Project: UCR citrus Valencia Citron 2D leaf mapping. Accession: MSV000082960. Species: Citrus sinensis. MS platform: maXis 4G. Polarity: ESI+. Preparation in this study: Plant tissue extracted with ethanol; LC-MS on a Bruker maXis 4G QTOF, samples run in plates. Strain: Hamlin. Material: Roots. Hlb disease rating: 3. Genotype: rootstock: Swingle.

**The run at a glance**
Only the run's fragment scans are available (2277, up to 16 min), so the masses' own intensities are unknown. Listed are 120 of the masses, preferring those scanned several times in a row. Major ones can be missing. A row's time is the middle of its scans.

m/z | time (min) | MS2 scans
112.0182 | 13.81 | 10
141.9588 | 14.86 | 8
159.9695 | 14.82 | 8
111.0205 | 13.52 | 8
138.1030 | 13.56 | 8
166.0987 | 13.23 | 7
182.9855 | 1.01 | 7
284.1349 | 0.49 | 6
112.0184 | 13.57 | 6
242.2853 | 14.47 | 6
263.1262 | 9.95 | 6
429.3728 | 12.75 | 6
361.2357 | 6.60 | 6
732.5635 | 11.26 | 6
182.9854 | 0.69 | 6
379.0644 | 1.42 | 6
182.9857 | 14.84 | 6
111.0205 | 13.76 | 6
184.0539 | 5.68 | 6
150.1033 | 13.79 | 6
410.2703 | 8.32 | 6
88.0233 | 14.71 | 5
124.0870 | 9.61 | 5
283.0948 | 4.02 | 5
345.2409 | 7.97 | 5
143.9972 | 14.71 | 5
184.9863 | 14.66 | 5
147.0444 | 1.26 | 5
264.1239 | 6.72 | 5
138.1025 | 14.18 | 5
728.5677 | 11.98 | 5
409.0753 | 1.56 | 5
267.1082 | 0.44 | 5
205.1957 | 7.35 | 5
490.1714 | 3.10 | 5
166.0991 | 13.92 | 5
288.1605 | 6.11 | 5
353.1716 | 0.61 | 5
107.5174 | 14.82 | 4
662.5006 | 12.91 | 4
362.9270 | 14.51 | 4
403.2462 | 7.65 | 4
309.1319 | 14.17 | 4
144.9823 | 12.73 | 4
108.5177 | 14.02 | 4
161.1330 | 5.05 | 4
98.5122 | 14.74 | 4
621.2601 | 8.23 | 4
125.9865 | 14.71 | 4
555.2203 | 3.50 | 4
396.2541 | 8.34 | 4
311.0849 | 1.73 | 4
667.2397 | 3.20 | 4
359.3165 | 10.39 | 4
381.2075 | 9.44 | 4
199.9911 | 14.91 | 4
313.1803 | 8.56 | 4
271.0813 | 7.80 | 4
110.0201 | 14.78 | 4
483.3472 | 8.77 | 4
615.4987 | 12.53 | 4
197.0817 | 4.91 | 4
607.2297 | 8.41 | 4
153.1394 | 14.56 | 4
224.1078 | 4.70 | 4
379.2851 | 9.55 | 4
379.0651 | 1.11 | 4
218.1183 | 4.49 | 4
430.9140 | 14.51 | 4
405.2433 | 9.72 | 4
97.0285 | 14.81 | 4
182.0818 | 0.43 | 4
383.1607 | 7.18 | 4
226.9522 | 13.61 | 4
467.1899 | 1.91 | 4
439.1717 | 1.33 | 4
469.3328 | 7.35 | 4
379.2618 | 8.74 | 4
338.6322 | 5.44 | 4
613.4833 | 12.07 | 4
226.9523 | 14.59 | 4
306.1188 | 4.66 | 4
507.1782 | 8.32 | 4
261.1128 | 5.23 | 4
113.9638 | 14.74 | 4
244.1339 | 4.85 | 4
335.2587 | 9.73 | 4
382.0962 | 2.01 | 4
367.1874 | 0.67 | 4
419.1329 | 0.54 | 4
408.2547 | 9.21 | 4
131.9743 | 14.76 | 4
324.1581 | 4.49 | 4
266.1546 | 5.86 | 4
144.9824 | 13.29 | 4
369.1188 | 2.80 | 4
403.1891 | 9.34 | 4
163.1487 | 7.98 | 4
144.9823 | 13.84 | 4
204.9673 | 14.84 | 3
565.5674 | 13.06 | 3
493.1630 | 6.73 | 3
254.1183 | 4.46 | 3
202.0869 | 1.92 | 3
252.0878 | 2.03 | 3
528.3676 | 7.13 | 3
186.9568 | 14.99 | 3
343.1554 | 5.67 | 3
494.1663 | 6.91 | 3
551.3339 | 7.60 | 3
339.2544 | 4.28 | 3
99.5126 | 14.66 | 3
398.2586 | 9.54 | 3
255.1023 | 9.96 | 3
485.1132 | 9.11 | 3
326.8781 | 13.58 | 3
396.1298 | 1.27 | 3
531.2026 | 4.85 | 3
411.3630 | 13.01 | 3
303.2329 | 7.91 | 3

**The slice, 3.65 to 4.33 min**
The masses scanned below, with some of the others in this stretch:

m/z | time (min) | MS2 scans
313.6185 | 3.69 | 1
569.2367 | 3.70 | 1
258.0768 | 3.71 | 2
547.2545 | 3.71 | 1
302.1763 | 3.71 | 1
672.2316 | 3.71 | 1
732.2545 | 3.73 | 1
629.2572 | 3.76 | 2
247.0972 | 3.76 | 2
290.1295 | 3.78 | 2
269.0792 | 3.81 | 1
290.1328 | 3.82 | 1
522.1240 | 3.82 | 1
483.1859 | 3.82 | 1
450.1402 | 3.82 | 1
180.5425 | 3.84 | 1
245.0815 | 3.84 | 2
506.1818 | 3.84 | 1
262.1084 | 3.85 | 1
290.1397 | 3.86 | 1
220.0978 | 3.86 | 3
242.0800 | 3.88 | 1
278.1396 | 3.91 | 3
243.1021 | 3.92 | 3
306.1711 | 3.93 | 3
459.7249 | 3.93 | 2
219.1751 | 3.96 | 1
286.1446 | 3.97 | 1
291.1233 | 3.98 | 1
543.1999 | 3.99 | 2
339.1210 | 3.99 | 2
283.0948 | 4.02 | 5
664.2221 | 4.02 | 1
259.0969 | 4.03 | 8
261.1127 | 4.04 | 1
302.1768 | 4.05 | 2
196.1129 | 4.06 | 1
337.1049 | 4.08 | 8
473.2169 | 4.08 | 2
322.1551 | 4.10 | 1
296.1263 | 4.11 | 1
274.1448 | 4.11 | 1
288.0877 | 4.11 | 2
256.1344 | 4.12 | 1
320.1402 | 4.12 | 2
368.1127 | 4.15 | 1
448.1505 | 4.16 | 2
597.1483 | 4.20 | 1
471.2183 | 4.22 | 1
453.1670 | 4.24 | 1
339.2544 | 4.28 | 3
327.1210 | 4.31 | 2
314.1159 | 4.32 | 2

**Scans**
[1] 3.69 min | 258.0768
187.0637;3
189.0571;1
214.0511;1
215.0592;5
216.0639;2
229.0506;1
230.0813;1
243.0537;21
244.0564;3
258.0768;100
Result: C14H12NO4+; most likely C14H11NO4 as [M+H]+. No structure assigned.
Fragment ions: 258.0768 precursor; 243.0537 C13H9NO4+•; 230.0813 C13H12NO3+; 187.0637 C11H9NO2+•

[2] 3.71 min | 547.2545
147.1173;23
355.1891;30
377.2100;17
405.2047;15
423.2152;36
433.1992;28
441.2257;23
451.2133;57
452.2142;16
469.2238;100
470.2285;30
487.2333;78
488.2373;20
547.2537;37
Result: Composition C29H39O10+; not identified further.
Fragment ions: 547.2537 precursor; 487.2333 C27H35O8+; 469.2238 C27H33O7+; 451.2133 C27H31O6+; 147.1173 C11H15+

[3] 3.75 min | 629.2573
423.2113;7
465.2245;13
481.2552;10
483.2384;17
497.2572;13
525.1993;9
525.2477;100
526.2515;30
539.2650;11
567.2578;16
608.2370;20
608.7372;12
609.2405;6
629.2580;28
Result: C31H42NaO12+; most likely C31H42O12 as [M+Na]+. No structure assigned.
Fragment ions: 629.2580 precursor; 567.2578 C30H40NaO9+; 525.1993 C25H33O12+; 483.2384 C28H35O7+; 465.2245 C26H34NaO6+

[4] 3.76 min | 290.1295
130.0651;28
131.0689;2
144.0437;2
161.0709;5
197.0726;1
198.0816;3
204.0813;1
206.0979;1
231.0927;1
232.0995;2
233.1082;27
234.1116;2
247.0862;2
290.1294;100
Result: C18H16N3O+; most likely C18H15N3O as [M+H]+. No structure assigned.
Fragment ions: 290.1294 precursor; 247.0862 C16H11N2O+; 233.1082 C16H13N2+; 231.0927 C16H11N2+; 204.0813 C15H10N+; 161.0709 C9H9N2O+; 144.0437 C9H6NO+; 130.0651 C9H8N+

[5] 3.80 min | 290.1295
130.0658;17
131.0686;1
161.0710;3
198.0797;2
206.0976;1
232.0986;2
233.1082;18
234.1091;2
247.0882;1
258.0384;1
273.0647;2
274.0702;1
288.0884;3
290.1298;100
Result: C18H16N3O+; most likely C18H15N3O as [M+H]+. No structure assigned.
Fragment ions: 290.1298 precursor; 233.1082 C16H13N2+; 206.0976 C15H12N+; 198.0797 C12H10N2O+•; 161.0710 C9H9N2O+; 130.0658 C9H8N+

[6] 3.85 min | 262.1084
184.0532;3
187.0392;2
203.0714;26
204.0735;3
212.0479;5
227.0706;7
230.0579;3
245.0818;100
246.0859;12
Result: Composition C14H16NO4+; not identified further.
Fragment ions: 245.0818 C14H13O4+; 227.0706 C14H11O3+; 203.0714 C12H11O3+

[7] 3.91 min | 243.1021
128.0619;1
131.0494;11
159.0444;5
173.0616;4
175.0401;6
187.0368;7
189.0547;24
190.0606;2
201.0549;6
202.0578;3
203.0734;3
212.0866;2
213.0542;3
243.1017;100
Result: Composition C15H15O3+; not identified further. Likely class: Coumarins and derivatives.
Fragment ions: 243.1017 precursor; 213.0542 C13H9O3+; 201.0549 C12H9O3+; 189.0547 C11H9O3+; 175.0401 C10H7O3+; 159.0444 C10H7O2+; 131.0494 C9H7O+

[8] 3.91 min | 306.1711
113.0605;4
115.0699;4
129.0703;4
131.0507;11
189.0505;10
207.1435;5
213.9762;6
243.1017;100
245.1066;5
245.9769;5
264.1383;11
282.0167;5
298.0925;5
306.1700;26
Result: Composition C17H24NO4+; not identified further.
Fragment ions: 306.1700 precursor; 243.1017 C15H15O3+; 129.0703 C10H9+; 113.0605 C6H9O2+

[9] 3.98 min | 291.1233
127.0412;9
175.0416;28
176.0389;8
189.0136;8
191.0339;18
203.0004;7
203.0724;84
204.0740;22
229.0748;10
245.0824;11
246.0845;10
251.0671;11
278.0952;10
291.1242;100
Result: Ion formula probably C16H19O5+. Much of the strong signal is not assigned to this ion.

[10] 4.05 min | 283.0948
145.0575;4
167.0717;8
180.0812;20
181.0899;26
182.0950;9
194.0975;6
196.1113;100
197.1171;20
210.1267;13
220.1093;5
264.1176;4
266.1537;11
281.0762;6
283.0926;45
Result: Composition C15H16NaO4+; not identified further. This ion alone may not settle the call.

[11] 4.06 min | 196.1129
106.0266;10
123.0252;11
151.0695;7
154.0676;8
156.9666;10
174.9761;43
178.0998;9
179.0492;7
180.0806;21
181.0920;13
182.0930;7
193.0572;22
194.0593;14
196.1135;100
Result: Composition C14H14N+; not identified further. May be an in-source fragment.

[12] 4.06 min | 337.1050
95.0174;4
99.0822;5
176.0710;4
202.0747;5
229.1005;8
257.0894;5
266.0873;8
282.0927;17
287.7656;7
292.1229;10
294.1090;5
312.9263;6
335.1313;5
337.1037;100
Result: Ion formula probably C18H18NaO5+. A better scan would help confirm this.

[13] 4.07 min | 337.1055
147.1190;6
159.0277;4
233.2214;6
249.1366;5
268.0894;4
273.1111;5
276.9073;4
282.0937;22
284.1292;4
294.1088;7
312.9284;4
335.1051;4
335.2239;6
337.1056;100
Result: Ion formula probably C18H18NaO5+. A better scan would help confirm this.

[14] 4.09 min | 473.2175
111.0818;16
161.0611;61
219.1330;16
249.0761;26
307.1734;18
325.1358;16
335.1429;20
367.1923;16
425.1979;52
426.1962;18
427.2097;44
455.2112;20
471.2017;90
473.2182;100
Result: Ion formula probably C24H34NaO8+. A better scan would help confirm this.

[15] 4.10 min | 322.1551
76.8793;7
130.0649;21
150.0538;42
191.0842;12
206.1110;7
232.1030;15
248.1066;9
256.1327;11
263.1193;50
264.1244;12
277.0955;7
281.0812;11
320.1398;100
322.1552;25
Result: Ion formula probably C19H20N3O2+. A better scan would help confirm this.

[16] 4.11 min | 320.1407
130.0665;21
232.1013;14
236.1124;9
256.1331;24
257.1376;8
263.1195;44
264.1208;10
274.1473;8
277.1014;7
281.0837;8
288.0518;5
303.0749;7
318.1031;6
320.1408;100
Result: Composition C19H18N3O2+; not identified further. A better scan would help confirm this.

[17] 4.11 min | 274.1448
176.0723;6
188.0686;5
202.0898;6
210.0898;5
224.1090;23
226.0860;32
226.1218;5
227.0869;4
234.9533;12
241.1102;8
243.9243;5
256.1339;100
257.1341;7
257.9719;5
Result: C16H20NO3+; most likely C16H19NO3 as [M+H]+. No structure assigned. A better scan would help confirm this.
Fragment ions: 256.1339 C16H18NO2+; 226.0860 C14H12NO2+

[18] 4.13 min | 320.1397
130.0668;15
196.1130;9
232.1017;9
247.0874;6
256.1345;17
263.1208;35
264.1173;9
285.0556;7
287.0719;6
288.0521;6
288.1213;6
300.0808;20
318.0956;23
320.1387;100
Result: Ion formula probably C19H18N3O2+. A better scan would help confirm this.

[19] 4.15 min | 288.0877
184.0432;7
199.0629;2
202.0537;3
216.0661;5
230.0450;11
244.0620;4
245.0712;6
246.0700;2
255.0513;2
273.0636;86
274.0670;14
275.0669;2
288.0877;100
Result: C15H14NO5+; most likely C15H13NO5 as [M+H]+. No structure assigned.
Fragment ions: 288.0877 precursor; 273.0636 C14H11NO5+•; 230.0450 C12H8NO4+; 216.0661 C12H10NO3+

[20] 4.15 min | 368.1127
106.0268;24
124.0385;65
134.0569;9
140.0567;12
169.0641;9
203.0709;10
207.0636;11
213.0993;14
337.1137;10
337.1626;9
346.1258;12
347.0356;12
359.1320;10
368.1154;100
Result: Unknown.

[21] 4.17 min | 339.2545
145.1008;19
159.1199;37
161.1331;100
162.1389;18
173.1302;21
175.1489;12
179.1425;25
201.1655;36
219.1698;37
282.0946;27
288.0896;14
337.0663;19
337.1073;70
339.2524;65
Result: Composition C20H35O4+; not identified further. Much of the strong signal is not assigned to this ion.

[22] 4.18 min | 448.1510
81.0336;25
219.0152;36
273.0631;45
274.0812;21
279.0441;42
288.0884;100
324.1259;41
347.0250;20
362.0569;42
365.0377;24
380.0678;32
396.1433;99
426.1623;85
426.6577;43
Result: Small ions: 81.0336 C5H5O+.

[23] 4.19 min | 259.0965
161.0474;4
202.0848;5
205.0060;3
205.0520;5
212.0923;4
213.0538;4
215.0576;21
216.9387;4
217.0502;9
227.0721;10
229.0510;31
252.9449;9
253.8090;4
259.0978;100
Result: Composition C15H15O4+; not identified further. A better scan would help confirm this.

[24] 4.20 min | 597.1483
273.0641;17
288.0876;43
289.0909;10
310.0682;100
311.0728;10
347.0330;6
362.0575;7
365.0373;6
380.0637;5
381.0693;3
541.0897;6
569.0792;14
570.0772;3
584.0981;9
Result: Composition C30H26N2NaO10+; not identified further.
Fragment ions: 310.0682 C15H13NNaO5+; 288.0876 C15H14NO5+; 273.0641 C15H10N2NaO2+

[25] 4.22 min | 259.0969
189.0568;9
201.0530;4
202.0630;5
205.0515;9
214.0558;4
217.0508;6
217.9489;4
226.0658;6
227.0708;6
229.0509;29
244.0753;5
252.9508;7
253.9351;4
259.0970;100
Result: Composition C15H15O4+; not identified further.

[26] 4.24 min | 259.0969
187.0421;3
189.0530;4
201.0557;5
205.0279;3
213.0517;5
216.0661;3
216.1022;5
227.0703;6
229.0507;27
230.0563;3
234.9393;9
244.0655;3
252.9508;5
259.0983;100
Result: Tentatively Xanthoxyletin, COc1c2c(cc3oc(=O)ccc13)OC(C)(C)C=C2 or a related isomer (C15H14O4, [M+H]+).

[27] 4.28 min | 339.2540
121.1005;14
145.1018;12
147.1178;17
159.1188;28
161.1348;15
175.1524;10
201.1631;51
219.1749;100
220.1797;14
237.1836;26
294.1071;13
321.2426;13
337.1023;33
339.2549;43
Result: Ion formula probably C20H35O4+. A better scan would help confirm this.

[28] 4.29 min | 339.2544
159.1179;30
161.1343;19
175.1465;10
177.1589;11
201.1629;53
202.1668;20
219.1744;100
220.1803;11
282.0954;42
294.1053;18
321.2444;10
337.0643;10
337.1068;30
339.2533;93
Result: Composition C20H35O4+; not identified further.

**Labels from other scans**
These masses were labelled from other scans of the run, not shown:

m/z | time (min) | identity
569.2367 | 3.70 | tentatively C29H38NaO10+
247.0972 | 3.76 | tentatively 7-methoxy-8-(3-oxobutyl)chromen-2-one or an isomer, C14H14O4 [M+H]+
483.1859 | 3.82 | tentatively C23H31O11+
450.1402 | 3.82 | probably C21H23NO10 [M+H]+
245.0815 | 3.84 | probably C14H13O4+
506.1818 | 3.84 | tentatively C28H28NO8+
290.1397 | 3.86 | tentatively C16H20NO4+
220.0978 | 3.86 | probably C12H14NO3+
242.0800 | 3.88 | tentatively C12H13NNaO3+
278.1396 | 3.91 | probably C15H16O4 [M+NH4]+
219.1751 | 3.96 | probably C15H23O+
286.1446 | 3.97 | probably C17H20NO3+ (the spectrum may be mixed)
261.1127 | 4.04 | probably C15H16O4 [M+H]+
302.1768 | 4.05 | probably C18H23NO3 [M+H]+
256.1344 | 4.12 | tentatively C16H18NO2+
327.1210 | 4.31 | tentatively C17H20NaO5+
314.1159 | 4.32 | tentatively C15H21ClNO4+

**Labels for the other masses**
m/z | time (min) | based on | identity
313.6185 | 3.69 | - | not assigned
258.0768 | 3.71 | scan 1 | probably C14H11NO4 [M+H]+
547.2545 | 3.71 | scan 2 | C29H39O10+
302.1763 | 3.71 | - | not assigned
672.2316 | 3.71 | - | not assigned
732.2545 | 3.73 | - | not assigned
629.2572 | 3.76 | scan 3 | probably C31H42O12 [M+Na]+
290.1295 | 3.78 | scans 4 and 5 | probably C18H15N3O [M+H]+
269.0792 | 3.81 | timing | probably [M+Na]+ of the molecule that gives 247.0972 (tentatively 7-methoxy-8-(3-oxobutyl)chromen-2-one or an isomer)
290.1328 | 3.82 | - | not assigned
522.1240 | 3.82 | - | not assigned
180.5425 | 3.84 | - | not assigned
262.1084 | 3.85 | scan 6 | C14H16NO4+
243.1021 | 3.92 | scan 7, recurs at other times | C15H15O3+ (perhaps background, or a peak's tail)
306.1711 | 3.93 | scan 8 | C17H24NO4+
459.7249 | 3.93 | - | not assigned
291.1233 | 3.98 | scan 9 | tentatively C16H19O5+ (the spectrum may be mixed)
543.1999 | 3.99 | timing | probably [2M+Na]+ of the molecule that gives 261.1127 (C15H16O4)
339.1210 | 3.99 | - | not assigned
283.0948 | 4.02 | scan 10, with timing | probably [M+Na]+ of the molecule that gives 261.1127 (C15H16O4)
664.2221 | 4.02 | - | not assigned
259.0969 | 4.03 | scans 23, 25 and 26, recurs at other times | tentatively Xanthoxyletin or an isomer, C15H14O4 [M+H]+ (perhaps background, or a peak's tail)
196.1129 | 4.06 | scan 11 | probably C14H14N+
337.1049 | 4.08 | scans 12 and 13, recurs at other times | tentatively C18H18NaO5+ (perhaps background, or a peak's tail)
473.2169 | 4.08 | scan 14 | tentatively C24H34NaO8+
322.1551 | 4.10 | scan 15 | tentatively C19H20N3O2+
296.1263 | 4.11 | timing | probably [M+Na]+ of the molecule that gives 274.1448 (C16H19NO3)
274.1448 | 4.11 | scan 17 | probably C16H19NO3 [M+H]+
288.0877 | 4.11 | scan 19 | probably C15H13NO5 [M+H]+
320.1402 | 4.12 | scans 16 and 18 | probably C19H18N3O2+
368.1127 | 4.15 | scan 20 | not assigned
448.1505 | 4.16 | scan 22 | not assigned
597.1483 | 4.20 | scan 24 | C30H26N2NaO10+
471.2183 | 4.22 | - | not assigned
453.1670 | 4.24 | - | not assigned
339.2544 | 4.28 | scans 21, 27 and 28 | probably C20H35O4+ (the spectrum may be mixed)

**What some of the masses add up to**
- At 3.76 min, 2 masses probably come from one molecule, tentatively 7-methoxy-8-(3-oxobutyl)chromen-2-one or an isomer (C14H14O4): 247.0972 [M+H]+ and 269.0792 [M+Na]+.
- At 4.04 min, 3 masses probably come from one molecule, C15H16O4: 261.1127 [M+H]+, 283.0948 [M+Na]+ and 543.1999 [2M+Na]+.
- At 4.11 min, 2 masses probably come from one molecule, C16H19NO3: 274.1448 [M+H]+ and 296.1263 [M+Na]+.